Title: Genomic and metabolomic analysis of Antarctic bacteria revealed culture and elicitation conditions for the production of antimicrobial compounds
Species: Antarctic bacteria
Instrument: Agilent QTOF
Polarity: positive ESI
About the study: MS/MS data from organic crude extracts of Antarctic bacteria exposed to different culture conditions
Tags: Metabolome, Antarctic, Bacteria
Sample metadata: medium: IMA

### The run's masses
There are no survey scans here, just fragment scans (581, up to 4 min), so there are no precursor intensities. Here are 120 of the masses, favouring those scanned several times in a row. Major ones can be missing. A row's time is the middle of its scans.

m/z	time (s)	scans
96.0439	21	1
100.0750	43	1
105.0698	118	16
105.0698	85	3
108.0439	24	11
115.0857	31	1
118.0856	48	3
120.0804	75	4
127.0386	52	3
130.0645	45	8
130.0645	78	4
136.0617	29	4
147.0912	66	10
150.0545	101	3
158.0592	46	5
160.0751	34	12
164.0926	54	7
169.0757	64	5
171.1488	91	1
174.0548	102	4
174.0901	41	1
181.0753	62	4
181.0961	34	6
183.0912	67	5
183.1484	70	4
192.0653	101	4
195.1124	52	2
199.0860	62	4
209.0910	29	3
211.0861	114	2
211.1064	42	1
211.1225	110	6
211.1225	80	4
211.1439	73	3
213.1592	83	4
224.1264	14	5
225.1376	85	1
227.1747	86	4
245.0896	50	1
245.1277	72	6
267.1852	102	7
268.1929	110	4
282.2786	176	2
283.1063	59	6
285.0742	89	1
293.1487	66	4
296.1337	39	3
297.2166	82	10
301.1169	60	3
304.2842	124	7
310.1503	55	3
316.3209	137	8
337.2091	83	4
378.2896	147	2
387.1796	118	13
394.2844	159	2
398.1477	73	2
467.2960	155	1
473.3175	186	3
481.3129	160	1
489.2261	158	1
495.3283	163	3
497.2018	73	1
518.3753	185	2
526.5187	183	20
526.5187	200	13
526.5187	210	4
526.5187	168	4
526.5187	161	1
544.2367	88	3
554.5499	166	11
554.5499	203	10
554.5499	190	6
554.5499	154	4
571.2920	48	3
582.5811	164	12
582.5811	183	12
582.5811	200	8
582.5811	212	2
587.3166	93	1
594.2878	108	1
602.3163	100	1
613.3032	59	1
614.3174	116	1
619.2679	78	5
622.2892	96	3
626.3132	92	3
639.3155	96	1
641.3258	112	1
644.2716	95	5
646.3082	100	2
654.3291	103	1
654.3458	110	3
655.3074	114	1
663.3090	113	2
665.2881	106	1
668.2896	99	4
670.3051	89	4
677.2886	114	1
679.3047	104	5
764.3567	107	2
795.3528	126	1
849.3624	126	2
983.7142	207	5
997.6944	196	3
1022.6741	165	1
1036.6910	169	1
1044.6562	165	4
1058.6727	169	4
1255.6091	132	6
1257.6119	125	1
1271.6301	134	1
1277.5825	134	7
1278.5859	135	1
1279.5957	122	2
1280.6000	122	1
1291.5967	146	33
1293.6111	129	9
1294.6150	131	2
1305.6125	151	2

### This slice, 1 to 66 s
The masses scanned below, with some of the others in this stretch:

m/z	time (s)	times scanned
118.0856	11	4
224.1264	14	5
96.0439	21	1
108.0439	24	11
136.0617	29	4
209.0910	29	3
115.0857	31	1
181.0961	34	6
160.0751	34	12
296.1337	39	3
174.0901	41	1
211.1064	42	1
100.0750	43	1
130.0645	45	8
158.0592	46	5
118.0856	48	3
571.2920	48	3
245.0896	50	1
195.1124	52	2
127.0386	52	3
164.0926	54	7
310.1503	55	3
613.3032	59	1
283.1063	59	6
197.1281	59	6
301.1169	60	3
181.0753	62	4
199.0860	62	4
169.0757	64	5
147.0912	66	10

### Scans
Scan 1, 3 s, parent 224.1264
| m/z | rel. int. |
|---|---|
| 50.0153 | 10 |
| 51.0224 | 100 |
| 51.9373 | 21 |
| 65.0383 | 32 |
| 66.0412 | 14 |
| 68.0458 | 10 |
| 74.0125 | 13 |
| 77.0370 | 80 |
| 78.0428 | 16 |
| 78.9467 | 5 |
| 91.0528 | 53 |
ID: The ion is C12H18NO3+. A better scan would help confirm this. Estimated probability 0.94.
Fragment ions:
- 91.0528 C7H7+
- 77.0370 C6H5+
- 65.0383 C5H5+
- 51.0224 C4H3+

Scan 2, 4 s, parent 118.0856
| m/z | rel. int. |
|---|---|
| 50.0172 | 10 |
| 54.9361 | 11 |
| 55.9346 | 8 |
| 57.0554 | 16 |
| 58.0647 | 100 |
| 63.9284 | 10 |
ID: The ion is C5H12NO2+. A better scan would help confirm this. Estimated probability 0.97.
Fragment ions:
- 58.0647 C3H8N+ loss of C2H4O2

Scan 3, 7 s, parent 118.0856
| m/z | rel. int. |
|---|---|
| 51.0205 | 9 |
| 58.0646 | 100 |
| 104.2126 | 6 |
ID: The ion is C5H12NO2+. Estimated probability 0.99.
Fragment ions:
- 58.0646 C3H8N+ loss of C2H4O2

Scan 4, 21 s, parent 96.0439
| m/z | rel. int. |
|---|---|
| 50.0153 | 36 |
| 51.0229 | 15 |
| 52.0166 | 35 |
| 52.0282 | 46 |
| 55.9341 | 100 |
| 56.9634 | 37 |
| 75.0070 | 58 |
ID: Tentative composition C5H6NO+. Some main peaks are unassigned, so the spectrum may be mixed.

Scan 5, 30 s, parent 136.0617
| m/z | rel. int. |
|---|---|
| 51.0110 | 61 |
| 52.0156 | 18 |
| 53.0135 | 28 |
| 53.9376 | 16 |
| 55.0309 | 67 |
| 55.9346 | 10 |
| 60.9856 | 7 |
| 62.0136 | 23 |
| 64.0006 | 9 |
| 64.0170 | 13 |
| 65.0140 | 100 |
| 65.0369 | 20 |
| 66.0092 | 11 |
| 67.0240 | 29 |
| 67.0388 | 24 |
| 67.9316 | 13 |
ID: The ion is C5H6N5+. Some main peaks are unassigned, so the spectrum may be mixed.

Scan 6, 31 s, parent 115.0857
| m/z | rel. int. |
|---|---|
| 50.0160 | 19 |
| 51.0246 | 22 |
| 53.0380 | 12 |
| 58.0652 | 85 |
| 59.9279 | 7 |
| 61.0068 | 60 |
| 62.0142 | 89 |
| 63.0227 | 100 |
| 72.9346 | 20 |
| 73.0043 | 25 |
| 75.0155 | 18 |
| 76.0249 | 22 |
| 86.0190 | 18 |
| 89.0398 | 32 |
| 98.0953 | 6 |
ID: Tentative composition C5H11N2O+. Estimated probability 0.63.
Fragment ions:
- 63.0227 C5H3+
- 58.0652 C3H8N+ loss of C2H3NO
- 53.0380 C4H5+ loss of CH6N2O
Ranked candidates for C5H10N2O [M+H]+:
- 1,3-Dimethyl-2-imidazolidinone, CN1CCN(C)C1=O: 0.22
- not listed: 0.78

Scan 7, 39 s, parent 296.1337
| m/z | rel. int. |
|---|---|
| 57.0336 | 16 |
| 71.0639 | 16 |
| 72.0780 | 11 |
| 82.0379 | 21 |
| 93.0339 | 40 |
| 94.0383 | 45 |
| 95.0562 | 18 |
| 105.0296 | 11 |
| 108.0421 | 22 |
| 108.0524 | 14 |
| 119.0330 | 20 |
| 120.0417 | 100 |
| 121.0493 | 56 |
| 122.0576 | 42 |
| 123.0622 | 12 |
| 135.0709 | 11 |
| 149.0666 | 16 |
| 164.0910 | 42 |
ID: Likely N6,N6-Dimethyladenosine, CN(C)c1ncnc2c1ncn2C1OC(CO)C(O)C1O (C12H17N5O4, [M+H]+). Estimated probability 0.74.
Fragment ions:
- 119.0330 C4H7O4+
- 105.0296 C2H5N2O3+
- 94.0383 C4H4N3+
- 93.0339 C6H5O+
- 57.0336 C3H5O+
Ranked candidates for C12H17N5O4 [M+H]+:
- N6,N6-Dimethyladenosine, CN(C)c1ncnc2c1ncn2C1OC(CO)C(O)C1O: 0.74
- not listed: 0.26

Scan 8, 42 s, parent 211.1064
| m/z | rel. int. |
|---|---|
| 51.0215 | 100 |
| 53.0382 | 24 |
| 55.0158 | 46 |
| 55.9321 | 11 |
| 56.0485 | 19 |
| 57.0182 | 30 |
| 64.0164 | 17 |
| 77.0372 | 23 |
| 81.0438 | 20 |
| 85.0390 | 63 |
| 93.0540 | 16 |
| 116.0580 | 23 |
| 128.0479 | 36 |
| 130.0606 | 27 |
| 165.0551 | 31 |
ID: Tentative composition C10H15N2O3+. A better scan would help confirm this. Estimated probability 0.77.
Fragment ions:
- 165.0551 C9H9O3+ loss of CH6N2
- 128.0479 C9H6N+
- 93.0540 C3H9O3+
- 85.0390 C3H5N2O+
- 81.0438 C4H5N2+
- 77.0372 C6H5+
- 64.0164 C4H2N+
- 56.0485 C3H6N+
- 53.0382 C4H5+
- 51.0215 C4H3+

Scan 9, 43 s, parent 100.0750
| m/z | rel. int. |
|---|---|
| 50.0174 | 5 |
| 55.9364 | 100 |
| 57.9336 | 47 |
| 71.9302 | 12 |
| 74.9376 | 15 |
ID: Tentative composition C5H10NO+. Some main peaks are unassigned, so the spectrum may be mixed.

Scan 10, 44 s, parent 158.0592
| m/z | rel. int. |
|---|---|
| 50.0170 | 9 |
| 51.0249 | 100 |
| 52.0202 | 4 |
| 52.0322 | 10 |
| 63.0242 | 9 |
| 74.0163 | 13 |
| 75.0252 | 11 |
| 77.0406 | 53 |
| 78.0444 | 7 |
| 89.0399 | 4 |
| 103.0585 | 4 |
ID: The ion is C10H8NO+. This ion alone may not settle the call. Some main peaks are unassigned, so the spectrum may be mixed.

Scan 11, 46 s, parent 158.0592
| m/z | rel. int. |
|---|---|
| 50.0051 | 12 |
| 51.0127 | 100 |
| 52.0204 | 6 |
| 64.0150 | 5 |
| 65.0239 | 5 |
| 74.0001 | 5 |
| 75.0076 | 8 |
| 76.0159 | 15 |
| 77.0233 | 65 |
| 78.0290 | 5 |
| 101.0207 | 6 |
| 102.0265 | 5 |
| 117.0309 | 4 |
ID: Tentative composition C10H8NO+. A better scan would help confirm this. Some main peaks are unassigned, so the spectrum may be mixed.

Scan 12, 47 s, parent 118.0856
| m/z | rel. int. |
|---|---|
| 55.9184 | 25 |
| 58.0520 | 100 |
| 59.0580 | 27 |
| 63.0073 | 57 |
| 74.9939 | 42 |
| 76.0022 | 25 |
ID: Tentative composition C5H12NO2+. Some main peaks are unassigned, so the spectrum may be mixed.

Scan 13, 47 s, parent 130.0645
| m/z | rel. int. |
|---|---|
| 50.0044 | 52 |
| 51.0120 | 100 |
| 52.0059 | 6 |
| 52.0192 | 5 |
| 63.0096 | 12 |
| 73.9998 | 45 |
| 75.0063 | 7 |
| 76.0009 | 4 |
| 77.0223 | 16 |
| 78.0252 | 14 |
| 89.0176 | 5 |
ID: Tentative composition C9H8N+. Some main peaks are unassigned, so the spectrum may be mixed.

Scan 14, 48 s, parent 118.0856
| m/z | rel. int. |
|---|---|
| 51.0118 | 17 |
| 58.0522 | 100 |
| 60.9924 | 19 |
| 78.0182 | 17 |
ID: Tentative composition C5H12NO2+. Some main peaks are unassigned, so the spectrum may be mixed.

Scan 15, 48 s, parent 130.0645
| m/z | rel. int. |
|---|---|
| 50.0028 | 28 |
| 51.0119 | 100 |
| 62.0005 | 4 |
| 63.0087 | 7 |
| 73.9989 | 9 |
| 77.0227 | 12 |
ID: The ion is C9H8N+. A better scan would help confirm this. Some main peaks are unassigned, so the spectrum may be mixed.

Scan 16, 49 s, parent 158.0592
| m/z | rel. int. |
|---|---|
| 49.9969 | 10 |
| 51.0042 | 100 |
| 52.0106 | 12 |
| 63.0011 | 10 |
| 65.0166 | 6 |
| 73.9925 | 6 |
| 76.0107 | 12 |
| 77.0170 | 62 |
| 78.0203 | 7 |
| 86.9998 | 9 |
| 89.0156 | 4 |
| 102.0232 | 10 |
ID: Tentative composition C10H8NO+. A better scan would help confirm this. Some main peaks are unassigned, so the spectrum may be mixed.

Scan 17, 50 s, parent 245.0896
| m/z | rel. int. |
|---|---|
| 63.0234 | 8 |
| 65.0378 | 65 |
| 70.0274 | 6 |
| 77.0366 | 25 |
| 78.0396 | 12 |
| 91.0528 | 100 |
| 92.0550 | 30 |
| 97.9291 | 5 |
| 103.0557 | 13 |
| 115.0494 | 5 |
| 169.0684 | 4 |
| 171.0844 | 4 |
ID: Fragments with one fitting formula: 70.0274 C3H4NO+, 63.0234 C5H3+. Formula candidates: C13H13N2O3+ 0.15. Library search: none.

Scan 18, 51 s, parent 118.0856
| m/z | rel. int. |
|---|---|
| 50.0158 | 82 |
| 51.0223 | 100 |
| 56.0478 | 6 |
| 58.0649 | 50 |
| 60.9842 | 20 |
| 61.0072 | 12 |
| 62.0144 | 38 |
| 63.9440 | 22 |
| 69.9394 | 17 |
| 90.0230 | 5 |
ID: The ion is C5H12NO2+. A better scan would help confirm this. Estimated probability 0.97.
Fragment ions:
- 58.0649 C3H8N+ loss of C2H4O2
- 56.0478 C3H6N+ loss of C2H6O2
- 51.0223 C4H3+

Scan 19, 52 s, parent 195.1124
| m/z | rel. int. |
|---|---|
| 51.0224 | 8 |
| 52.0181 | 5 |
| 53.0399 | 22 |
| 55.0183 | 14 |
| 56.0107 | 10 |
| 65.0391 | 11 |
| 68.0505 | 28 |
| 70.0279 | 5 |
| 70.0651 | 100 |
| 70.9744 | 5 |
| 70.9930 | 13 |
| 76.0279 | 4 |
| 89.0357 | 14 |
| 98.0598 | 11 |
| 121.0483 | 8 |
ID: [M+H]+ of C10H14N2O2; a weak lead is O=C1C2CCCN2C(=O)C2CCCN12 or something close to it. Estimated probability 0.58.
Fragment ions:
- 98.0598 C5H8NO+ loss of C5H7NO
- 89.0357 C2H5N2O2+
- 70.0651 C4H8N+
- 70.0279 C3H4NO+
- 68.0505 C4H6N+
- 65.0391 C5H5+
- 55.0183 C3H3O+
- 53.0399 C4H5+
- 52.0181 C3H2N+
- 51.0224 C4H3+

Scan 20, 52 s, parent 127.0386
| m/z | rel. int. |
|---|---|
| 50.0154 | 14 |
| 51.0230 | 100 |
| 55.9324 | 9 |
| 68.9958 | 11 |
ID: The ion is C6H7O3+. A better scan would help confirm this. Estimated probability 0.98.
Fragment ions:
- 68.9958 C3HO2+ loss of C3H6O
- 51.0230 C4H3+ loss of C2H4O3

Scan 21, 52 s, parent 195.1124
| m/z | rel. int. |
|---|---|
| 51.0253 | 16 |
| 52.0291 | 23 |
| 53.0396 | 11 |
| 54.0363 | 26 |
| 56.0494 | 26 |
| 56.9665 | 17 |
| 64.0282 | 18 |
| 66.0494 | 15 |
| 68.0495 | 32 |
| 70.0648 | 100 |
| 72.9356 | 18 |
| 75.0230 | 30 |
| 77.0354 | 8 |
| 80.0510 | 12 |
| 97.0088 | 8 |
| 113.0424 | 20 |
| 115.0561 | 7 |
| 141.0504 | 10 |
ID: [M+H]+ of C10H14N2O2; a weak lead is O=C1C2CCCN2C(=O)C2CCCN12 or something close to it. A better scan would help confirm this. Estimated probability 0.57.
Fragment ions:
- 70.0648 C4H8N+
- 68.0495 C4H6N+
- 56.0494 C3H6N+
- 53.0396 C4H5+

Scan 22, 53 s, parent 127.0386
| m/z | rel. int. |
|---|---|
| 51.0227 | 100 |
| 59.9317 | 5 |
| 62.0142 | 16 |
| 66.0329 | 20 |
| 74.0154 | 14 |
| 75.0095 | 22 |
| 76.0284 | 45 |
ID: Tentative composition C6H7O3+. Estimated probability 0.88.
Fragment ions:
- 51.0227 C4H3+ loss of C2H4O3

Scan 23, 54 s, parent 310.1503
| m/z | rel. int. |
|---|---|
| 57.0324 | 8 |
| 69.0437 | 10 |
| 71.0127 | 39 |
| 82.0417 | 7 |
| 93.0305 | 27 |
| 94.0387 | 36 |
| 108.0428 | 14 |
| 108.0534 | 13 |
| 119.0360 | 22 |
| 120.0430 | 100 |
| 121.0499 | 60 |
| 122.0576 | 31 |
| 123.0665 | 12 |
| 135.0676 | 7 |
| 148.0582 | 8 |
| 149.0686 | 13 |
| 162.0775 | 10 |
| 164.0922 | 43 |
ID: [M+H]+ of C13H19N5O4; a weak lead is COC1C(CO)OC(n2cnc3c(N(C)C)ncnc32)C1O or something close to it. Estimated probability 0.50. Class: Purine nucleosides.
Fragment ions:
- 164.0922 C7H10N5+
- 162.0775 C7H8N5+
- 123.0665 C5H7N4+
- 120.0430 C7H6NO+
- 94.0387 C4H4N3+
- 71.0127 C3H3O2+
- 69.0437 C3H5N2+
- 57.0324 C3H5O+
Ranked candidates for C13H19N5O4 [M+H]+:
- COC1C(CO)OC(n2cnc3c(N(C)C)ncnc32)C1O: 0.14
- COC1C(O)C(CO)OC1n1cnc2c(N(C)C)ncnc21: 0.05
- COCC1OC(n2cnc3c(N(C)C)ncnc32)C(O)C1O (in silico): 0.05
- not listed: 0.76

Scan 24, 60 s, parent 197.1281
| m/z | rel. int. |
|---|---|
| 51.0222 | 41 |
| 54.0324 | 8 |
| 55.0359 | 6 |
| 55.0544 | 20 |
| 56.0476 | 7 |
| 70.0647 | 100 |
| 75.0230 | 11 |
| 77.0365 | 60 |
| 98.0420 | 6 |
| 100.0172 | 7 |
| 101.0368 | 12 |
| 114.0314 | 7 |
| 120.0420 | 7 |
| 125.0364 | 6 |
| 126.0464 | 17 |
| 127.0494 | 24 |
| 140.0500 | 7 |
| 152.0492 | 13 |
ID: Tentative composition C10H17N2O2+. Estimated probability 0.60.
Fragment ions:
- 127.0494 C5H7N2O2+ loss of C5H10
- 101.0368 C8H5+
- 70.0647 C4H8N+
- 55.0544 C4H7+
- 54.0324 C3H4N+
- 51.0222 C4H3+

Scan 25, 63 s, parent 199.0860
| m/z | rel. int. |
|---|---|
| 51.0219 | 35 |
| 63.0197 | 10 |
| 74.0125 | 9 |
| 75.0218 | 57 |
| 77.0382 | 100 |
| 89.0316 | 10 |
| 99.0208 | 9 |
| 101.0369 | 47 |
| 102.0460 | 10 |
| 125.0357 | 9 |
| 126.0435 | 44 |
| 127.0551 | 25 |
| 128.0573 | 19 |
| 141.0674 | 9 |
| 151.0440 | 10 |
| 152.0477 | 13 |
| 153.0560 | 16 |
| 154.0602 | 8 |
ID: Ion C12H11N2O+, likely [M+H]+ of C12H10N2O; structure open. Estimated probability 0.97.
Fragment ions:
- 152.0477 C11H6N+ loss of CH5NO
- 127.0551 C10H7+ loss of C2H4N2O
- 101.0369 C8H5+ loss of C4H6N2O
- 77.0382 C6H5+
- 51.0219 C4H3+

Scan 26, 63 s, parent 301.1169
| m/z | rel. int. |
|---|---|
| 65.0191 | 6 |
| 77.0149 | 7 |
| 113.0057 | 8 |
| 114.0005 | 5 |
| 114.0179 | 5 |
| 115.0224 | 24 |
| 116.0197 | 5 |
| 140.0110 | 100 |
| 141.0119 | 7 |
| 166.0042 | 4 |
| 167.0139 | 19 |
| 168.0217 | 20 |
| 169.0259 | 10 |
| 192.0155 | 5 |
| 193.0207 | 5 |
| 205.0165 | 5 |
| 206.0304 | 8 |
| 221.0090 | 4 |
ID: Ion C16H17N2O4+, likely [M+H]+ of C16H16N2O4; structure open. Estimated probability 0.93. Class: Harmala alkaloids. A better scan would help confirm this.
Fragment ions:
- 114.0179 C4H4NO3+
Ranked candidates for C16H16N2O4 [M+H]+:
- 3,4,5-trihydroxy-1-(9H-pyrido[3,4-b]indol-1-yl)pentan-1-one, O=C(CC(O)C(O)CO)c1nccc2c1[nH]c1ccccc12: 0.42
- not listed: 0.58

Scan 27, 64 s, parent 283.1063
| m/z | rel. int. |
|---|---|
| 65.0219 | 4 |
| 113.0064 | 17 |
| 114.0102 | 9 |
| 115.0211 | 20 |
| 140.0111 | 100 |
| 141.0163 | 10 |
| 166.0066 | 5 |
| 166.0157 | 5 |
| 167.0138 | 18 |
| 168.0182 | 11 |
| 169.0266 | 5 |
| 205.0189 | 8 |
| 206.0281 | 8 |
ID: Comes out with scan 26, and the two masses fit one molecule, C16H16N2O4, as [M+H]+ there and [M+H-H2O]+ here. That would make the ion C16H15N2O3+.
Fragment ions:
- 65.0219 CH5O3+

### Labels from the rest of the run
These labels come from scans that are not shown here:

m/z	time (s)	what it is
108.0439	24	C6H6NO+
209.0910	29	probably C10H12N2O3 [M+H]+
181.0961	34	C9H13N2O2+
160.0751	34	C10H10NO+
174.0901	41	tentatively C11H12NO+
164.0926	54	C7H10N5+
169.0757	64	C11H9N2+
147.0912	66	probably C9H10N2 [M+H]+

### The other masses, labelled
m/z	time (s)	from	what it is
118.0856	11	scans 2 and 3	probably C5H12NO2+
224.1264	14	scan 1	probably C12H18NO3+
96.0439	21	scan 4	tentatively C5H6NO+ (the spectrum may be mixed)
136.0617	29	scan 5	probably C5H6N5+ (the spectrum may be mixed)
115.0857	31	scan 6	tentatively C5H11N2O+
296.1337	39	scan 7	likely N6,N6-Dimethyladenosine, C12H17N5O4 [M+H]+
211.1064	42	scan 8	tentatively C10H15N2O3+
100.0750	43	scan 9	tentatively C5H10NO+ (the spectrum may be mixed)
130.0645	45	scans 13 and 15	tentatively C9H8N+ (the spectrum may be mixed)
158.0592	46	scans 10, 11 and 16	probably C10H8NO+ (the spectrum may be mixed)
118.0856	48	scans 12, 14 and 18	tentatively C5H12NO2+ (the spectrum may be mixed)
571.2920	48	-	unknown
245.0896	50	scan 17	unknown
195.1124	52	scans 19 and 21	tentatively O=C1C2CCCN2C(=O)C2CCCN12 or an isomer, C10H14N2O2 [M+H]+
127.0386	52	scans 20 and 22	probably C6H7O3+
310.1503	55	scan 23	tentatively COC1C(CO)OC(n2cnc3c(N(C)C)ncnc32)C1O or an isomer, C13H19N5O4 [M+H]+
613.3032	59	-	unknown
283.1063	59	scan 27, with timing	probably [M+H-H2O]+ of the molecule that gives 301.1169 (C16H16N2O4)
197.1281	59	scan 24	tentatively C10H17N2O2+
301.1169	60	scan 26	probably C16H16N2O4 [M+H]+
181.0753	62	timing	probably [M+H-H2O]+ of the molecule that gives 199.0860 (C12H10N2O)
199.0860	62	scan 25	probably C12H10N2O [M+H]+

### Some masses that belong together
- At 60 s, 2 masses probably come from one molecule, C16H16N2O4: 301.1169 [M+H]+ and 283.1063 [M+H-H2O]+.
- At 62 s, 2 masses probably come from one molecule, C12H10N2O: 199.0860 [M+H]+ and 181.0753 [M+H-H2O]+.